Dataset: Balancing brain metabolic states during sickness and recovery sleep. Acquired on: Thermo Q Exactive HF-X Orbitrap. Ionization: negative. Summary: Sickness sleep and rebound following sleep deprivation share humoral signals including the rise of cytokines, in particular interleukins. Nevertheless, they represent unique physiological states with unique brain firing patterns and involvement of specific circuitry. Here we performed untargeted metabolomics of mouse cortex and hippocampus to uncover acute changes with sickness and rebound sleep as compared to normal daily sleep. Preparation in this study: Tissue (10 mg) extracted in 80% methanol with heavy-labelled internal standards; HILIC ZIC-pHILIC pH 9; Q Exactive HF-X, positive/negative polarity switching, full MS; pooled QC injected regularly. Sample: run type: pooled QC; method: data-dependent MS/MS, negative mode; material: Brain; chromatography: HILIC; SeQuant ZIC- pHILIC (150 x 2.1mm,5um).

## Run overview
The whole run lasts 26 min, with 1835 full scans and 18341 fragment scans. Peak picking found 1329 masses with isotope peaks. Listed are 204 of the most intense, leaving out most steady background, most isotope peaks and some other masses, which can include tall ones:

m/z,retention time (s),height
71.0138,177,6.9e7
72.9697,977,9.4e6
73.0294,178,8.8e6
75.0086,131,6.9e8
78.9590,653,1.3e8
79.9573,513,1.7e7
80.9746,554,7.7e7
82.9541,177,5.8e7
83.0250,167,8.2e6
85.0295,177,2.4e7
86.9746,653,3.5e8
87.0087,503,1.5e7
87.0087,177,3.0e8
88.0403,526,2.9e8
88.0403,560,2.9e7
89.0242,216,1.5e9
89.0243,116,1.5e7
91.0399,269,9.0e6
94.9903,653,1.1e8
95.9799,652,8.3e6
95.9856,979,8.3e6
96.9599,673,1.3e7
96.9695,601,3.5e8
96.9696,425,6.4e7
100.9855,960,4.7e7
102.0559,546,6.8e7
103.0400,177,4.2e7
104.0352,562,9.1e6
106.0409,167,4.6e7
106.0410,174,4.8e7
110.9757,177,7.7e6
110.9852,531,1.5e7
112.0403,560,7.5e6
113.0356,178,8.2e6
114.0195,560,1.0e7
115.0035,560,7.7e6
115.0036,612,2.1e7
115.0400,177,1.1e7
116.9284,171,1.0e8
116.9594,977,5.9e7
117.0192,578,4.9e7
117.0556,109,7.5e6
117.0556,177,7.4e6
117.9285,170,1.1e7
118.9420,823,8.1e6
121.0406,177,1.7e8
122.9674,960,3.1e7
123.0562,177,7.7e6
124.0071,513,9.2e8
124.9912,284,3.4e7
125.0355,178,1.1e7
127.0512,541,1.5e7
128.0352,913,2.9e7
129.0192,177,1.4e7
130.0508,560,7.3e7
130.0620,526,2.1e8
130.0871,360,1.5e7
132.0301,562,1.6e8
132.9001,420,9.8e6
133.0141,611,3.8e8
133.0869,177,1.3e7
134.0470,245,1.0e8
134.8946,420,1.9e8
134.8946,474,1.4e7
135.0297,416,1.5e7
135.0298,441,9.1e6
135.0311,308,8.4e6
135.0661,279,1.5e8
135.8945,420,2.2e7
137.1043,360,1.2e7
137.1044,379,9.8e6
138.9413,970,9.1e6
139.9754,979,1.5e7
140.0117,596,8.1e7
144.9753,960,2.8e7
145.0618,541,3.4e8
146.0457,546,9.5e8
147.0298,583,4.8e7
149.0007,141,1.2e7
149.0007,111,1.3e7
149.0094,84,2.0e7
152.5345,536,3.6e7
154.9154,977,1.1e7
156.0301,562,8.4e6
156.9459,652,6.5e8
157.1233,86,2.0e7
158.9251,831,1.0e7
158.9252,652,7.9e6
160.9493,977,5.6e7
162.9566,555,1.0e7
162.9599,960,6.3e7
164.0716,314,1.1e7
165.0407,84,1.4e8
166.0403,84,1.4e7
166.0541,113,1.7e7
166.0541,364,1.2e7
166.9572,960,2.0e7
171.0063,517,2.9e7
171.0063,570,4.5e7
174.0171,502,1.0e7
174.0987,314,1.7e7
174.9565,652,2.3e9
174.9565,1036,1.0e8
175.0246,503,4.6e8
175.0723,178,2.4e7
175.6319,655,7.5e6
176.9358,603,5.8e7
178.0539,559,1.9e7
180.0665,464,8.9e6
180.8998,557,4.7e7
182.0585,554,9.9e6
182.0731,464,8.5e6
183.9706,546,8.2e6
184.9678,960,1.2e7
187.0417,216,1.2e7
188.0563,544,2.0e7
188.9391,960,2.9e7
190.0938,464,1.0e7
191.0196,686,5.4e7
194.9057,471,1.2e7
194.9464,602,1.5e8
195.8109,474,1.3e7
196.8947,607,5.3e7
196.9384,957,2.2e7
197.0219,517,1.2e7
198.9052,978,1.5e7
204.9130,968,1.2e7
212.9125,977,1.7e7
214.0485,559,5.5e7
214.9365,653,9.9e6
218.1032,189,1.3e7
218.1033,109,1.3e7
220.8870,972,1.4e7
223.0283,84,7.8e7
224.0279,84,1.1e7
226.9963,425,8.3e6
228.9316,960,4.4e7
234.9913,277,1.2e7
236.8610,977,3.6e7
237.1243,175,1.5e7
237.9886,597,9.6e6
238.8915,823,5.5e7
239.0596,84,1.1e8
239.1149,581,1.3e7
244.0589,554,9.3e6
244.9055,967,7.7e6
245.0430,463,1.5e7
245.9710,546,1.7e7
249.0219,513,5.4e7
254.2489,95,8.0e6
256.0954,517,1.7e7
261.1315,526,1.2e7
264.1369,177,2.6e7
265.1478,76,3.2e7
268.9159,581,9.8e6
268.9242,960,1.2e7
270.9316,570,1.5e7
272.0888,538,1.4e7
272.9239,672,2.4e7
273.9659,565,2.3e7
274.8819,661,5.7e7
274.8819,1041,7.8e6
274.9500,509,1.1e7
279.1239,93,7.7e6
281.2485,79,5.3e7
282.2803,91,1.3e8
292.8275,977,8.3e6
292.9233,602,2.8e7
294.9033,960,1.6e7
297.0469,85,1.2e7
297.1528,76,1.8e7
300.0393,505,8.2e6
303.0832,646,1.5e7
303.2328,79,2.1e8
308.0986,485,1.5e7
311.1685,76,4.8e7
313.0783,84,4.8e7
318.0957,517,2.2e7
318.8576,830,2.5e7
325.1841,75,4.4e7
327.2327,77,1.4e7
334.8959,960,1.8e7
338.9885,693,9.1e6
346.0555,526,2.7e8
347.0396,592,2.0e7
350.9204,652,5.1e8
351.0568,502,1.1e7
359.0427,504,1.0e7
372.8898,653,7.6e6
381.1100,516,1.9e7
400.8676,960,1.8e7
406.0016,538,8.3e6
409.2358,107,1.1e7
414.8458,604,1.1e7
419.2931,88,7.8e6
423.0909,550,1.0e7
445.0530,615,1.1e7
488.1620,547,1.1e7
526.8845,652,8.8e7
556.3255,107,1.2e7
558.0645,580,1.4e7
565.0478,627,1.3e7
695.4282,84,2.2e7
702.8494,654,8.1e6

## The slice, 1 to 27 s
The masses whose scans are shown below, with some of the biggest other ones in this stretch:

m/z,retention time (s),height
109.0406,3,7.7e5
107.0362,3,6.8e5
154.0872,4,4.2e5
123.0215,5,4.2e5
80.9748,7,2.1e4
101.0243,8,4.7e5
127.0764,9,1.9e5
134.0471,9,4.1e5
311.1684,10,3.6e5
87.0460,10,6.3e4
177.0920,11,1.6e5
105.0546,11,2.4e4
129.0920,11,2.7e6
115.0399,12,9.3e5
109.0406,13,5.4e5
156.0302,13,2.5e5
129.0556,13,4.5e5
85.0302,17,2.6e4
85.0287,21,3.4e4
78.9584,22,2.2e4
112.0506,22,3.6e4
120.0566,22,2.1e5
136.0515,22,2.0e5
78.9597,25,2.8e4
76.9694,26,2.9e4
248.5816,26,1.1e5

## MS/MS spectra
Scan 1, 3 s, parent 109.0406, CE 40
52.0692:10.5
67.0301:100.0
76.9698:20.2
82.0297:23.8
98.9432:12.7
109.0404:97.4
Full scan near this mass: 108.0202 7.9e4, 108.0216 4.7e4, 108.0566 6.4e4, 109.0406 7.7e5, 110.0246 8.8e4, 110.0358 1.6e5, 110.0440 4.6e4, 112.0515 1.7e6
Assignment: Ion C5H5N2O-, likely [M-H]- of C5H6N2O; structure open.
Candidates for C5H6N2O [M-H]-, with the chance of each: 1-Acetylimidazole, CC(=O)n1ccnc1 (0.17); 1-acetylaziridine-2-carbonitrile, CC(=O)N1CC1C#N (0.14); N-(1-cyanoethenyl)acetamide, C=C(C#N)NC(C)=O (0.10); N-[(Z)-2-cyanoethenyl]acetamide, CC(=O)NC=CC#N (0.07); something else (0.52)
Fragment ions: 67.0301 = C3H3N2- (C2H2O lost); 82.0297 = C4H4NO- (HCN lost); 109.0404 = precursor

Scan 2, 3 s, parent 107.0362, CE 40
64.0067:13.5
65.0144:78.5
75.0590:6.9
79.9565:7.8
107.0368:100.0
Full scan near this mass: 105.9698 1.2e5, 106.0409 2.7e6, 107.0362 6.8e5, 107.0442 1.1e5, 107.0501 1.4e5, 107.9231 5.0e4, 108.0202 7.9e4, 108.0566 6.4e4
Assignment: Ion formula C4H3N4-; adduct and structure open. May be an in-source fragment.
Fragment ions: 64.0067 = C3N2-•; 65.0144 = C3HN2- (CH2N2 lost); 107.0368 = precursor

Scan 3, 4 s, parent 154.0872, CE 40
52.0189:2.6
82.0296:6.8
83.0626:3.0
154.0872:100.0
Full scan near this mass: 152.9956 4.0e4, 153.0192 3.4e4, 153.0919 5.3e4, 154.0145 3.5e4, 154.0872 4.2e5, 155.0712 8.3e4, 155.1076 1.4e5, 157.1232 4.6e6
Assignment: Ion C8H12NO2-, likely [M-H]- of C8H13NO2; structure open.
Fragment ions: 52.0189 = C3H2N- (C5H10O2 lost); 82.0296 = C4H4NO- (C4H8O lost); 154.0872 = precursor

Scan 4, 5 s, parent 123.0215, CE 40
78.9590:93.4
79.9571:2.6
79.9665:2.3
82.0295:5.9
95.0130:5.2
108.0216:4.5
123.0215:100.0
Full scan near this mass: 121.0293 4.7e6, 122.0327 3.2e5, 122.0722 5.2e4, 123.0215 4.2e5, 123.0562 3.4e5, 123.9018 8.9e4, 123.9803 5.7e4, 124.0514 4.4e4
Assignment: Ion C3H8O3P-, likely [M-H]- of C3H9O3P; structure open. Likely class: Organic phosphonic acids and derivatives.
Candidates for C3H9O3P [M-H]-, with the chance of each: propylphosphonic acid, CCCP(=O)(O)O (0.28); propan-2-ylphosphonic acid, CC(C)P(=O)(O)O (0.09); something else (0.63)
Fragment ions: 78.9590 = O3P- (C3H8 lost); 123.0215 = precursor

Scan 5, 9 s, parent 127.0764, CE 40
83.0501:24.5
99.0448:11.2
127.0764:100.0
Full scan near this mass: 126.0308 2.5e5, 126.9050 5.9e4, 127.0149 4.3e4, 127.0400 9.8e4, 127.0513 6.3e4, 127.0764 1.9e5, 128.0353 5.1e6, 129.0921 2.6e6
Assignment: Ion C7H11O2-, likely [M-H]- of C7H12O2; structure open.
Candidates for C7H12O2 [M-H]-, with the chance of each: 2-heptenoic acid, CCCCC=CC(=O)O (0.04); Cyclohexanecarboxylic acid, O=C(O)C1CCCCC1 (0.04); 3-Methyl-2-hexenoic acid, CCCC(C)=CC(=O)O (0.04); 2-(2-methylcyclobutyl)acetic acid, CC1CCC1CC(=O)O (0.03); something else (0.85)
Fragment ions: 83.0501 = C5H7O- (C2H4O lost); 99.0448 = C5H7O2- (C2H4 lost); 127.0764 = precursor

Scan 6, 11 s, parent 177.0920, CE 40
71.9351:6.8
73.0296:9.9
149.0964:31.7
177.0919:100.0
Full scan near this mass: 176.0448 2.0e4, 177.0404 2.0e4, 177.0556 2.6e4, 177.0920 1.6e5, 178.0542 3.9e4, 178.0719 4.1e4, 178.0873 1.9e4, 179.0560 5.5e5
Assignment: Ion C11H13O2-, likely [M-H]- of C11H14O2; structure open.
Fragment ions: 73.0296 = C3H5O2- (C8H8 lost); 149.0964 = C10H13O- (CO lost); 177.0919 = precursor

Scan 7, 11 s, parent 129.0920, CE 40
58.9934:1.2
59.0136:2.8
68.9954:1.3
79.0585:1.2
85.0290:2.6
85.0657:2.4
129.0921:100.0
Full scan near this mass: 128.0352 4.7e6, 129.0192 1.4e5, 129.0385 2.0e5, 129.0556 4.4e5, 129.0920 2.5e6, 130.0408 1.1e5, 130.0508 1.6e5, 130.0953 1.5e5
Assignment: Ion C7H13O2-, likely [M-H]- of C7H14O2; structure open. Likely class: Fatty Acyls.
Candidates for C7H14O2 [M-H]-, with the chance of each: 3,4-dimethyl valeric acid, CC(C)C(C)CC(=O)O (0.04); 2-Ethyl-2-methylbutanoic acid, CCC(C)(CC)C(=O)O (0.04); 2,2-Dimethylpentanoic acid, CCCC(C)(C)C(=O)O (0.04); something else (0.88)
Fragment ions: 59.0136 = C2H3O2- (C5H10 lost); 85.0290 = C4H5O2- (C3H8 lost); 85.0657 = C5H9O- (C2H4O lost); 129.0921 = precursor

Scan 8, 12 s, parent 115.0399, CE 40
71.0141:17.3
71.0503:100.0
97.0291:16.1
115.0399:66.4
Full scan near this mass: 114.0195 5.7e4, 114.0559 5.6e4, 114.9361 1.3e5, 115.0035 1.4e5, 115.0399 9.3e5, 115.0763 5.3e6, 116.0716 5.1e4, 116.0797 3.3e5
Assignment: Ion C5H7O3-, likely [M-H]- of C5H8O3; structure open.
Candidates for C5H8O3 [M-H]-, with the chance of each: Levulinic acid, CC(=O)CCC(=O)O (0.34); 5-oxopentanoate, O=CCCCC(=O)O (0.15); something else (0.51)
Fragment ions: 71.0141 = C3H3O2- (C2H4O lost); 71.0503 = C4H7O- (CO2 lost); 97.0291 = C5H5O2- (H2O lost); 115.0399 = precursor

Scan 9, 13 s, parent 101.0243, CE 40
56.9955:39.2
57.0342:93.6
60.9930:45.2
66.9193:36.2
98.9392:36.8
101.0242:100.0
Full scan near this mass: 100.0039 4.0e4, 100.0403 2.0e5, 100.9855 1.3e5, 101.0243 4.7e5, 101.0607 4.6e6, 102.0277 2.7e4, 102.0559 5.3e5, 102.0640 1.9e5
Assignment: Ion formula C4H5O3-; adduct and structure open.
Fragment ions: 57.0342 = C3H5O- (CO2 lost); 60.9930 = CHO3- (C3H4 lost); 101.0242 = precursor

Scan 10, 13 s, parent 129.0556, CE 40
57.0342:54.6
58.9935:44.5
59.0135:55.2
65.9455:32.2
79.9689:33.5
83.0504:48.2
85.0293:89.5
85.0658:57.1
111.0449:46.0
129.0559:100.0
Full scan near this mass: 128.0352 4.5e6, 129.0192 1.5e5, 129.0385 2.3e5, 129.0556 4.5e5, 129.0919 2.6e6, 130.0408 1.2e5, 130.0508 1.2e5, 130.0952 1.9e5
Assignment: Ion formula C6H9O3-; adduct and structure open.
Fragment ions: 57.0342 = C3H5O- (C3H4O2 lost); 59.0135 = C2H3O2- (C4H6O lost); 83.0504 = C5H7O- (CH2O2 lost); 85.0293 = C4H5O2- (C2H4O lost); 85.0658 = C5H9O- (CO2 lost); 111.0449 = C6H7O2- (H2O lost); 129.0559 = precursor

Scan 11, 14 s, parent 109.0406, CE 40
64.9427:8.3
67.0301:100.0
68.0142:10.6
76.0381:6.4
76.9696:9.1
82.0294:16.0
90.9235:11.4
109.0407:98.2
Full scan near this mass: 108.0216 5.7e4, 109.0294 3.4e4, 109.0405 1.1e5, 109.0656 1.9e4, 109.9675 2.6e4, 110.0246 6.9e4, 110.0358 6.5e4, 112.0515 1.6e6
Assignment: Ion C5H5N2O-, likely [M-H]- of C5H6N2O; structure open.
Candidates for C5H6N2O [M-H]-, with the chance of each: N-[(Z)-2-cyanoethenyl]acetamide, CC(=O)NC=CC#N (0.43); N-(1-cyanoethenyl)acetamide, C=C(C#N)NC(C)=O (0.08); something else (0.49)
Fragment ions: 67.0301 = C3H3N2- (C2H2O lost); 68.0142 = C3H2NO- (C2H3N lost); 82.0294 = C4H4NO- (HCN lost); 109.0407 = precursor

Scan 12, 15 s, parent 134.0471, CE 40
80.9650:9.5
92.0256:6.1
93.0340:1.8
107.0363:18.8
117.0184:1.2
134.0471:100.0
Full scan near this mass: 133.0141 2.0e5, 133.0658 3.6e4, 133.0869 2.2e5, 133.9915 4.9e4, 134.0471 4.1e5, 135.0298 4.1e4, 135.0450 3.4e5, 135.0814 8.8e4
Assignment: Ion formula C5H4N5-; adduct and structure open.
Fragment ions: 92.0256 = C4H2N3- (CH2N2 lost); 107.0363 = C4H3N4- (HCN lost); 134.0471 = precursor

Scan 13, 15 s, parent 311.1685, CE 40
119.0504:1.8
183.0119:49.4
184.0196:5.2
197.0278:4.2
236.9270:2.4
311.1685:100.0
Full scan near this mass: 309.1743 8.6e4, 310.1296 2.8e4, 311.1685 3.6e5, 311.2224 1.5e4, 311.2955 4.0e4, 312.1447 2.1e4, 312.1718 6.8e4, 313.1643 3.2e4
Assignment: Ion C17H27O3S-, likely [M-H]- of C17H28O3S; structure open. Likely class: Benzene and substituted derivatives.
Candidates for C17H28O3S [M-H]-, with the chance of each: 4-undecan-3-ylbenzenesulfonic acid, CCCCCCCCC(CC)c1ccc(S(=O)(=O)O)cc1 (0.13); 4-undecan-6-ylbenzenesulfonic acid, CCCCCC(CCCCC)c1ccc(S(=O)(=O)O)cc1 (0.11); C11-LAS, CCCCCCC(CCCC)c1ccc(S(=O)(=O)O)cc1 (0.07); 4-undecan-2-ylbenzenesulfonic acid, CCCCCCCCCC(C)c1ccc(S(=O)(=O)O)cc1 (0.07); something else (0.62)
Fragment ions: 183.0119 = C8H7O3S- (C9H20 lost); 184.0196 = C8H8O3S-•; 197.0278 = C9H9O3S- (C8H18 lost); 311.1685 = precursor

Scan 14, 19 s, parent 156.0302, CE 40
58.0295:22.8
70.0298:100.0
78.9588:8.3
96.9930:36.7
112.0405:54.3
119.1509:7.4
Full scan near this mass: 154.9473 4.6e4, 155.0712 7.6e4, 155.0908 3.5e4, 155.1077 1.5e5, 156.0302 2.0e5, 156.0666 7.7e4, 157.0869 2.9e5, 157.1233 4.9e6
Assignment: Ion formula C6H6NO4-; adduct and structure open.
Fragment ions: 58.0295 = C2H4NO- (C4H2O3 lost); 70.0298 = C3H4NO- (C3H2O3 lost); 96.9930 = C4HO3- (C2H5NO lost); 112.0405 = C5H6NO2- (CO2 lost)

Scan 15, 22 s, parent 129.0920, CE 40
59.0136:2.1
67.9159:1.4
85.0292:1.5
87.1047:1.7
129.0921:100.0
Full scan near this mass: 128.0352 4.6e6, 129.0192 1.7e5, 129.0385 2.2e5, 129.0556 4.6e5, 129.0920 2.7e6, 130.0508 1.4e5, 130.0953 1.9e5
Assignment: Ion C7H13O2-, likely [M-H]- of C7H14O2; structure open.
Fragment ions: 59.0136 = C2H3O2- (C5H10 lost); 85.0292 = C4H5O2- (C3H8 lost); 129.0921 = precursor

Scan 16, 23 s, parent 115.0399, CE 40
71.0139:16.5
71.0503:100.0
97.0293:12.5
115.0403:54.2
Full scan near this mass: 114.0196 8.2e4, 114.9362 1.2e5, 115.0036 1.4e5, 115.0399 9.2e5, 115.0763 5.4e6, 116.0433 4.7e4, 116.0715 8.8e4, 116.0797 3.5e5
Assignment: Ion C5H7O3-, likely [M-H]- of C5H8O3; structure open.
Candidates for C5H8O3 [M-H]-, with the chance of each: Levulinic acid, CC(=O)CCC(=O)O (0.34); 5-oxopentanoate, O=CCCCC(=O)O (0.15); something else (0.51)
Fragment ions: 71.0139 = C3H3O2- (C2H4O lost); 71.0503 = C4H7O- (CO2 lost); 97.0293 = C5H5O2- (H2O lost); 115.0403 = precursor

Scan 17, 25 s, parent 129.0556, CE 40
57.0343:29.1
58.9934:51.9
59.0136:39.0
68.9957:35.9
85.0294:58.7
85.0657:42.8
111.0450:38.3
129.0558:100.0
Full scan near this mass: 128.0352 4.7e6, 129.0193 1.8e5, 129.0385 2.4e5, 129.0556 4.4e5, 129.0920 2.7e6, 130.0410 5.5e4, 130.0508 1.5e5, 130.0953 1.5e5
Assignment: Ion formula C6H9O3-; adduct and structure open.
Fragment ions: 57.0343 = C3H5O- (C3H4O2 lost); 59.0136 = C2H3O2- (C4H6O lost); 85.0294 = C4H5O2- (C2H4O lost); 85.0657 = C5H9O- (CO2 lost); 111.0450 = C6H7O2- (H2O lost); 129.0558 = precursor

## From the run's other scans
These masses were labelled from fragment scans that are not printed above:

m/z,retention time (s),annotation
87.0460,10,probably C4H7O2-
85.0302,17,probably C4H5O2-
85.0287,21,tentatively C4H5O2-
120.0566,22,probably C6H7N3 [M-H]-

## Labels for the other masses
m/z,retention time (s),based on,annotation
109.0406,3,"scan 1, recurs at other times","probably C5H6N2O [M-H]- (perhaps background, or a peak's tail)"
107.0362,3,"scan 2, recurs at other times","C4H3N4- (perhaps background, or a peak's tail)"
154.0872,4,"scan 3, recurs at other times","probably C8H13NO2 [M-H]- (perhaps background, or a peak's tail)"
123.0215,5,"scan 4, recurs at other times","probably C3H9O3P [M-H]- (perhaps background, or a peak's tail)"
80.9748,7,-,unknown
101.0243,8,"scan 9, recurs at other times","C4H5O3- (perhaps background, or a peak's tail)"
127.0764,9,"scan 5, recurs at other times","probably C7H12O2 [M-H]- (perhaps background, or a peak's tail)"
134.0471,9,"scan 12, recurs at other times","C5H4N5- (perhaps background, or a peak's tail)"
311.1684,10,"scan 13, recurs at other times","probably C17H28O3S [M-H]- (perhaps background, or a peak's tail)"
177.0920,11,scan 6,probably C11H14O2 [M-H]-
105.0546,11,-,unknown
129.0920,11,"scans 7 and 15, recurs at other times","probably C7H14O2 [M-H]- (perhaps background, or a peak's tail)"
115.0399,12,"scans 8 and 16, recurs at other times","probably C5H8O3 [M-H]- (perhaps background, or a peak's tail)"
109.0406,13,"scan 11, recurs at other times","probably C5H6N2O [M-H]- (perhaps background, or a peak's tail)"
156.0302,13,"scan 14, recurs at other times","C6H6NO4- (perhaps background, or a peak's tail)"
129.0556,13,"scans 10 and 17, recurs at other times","C6H9O3- (perhaps background, or a peak's tail)"
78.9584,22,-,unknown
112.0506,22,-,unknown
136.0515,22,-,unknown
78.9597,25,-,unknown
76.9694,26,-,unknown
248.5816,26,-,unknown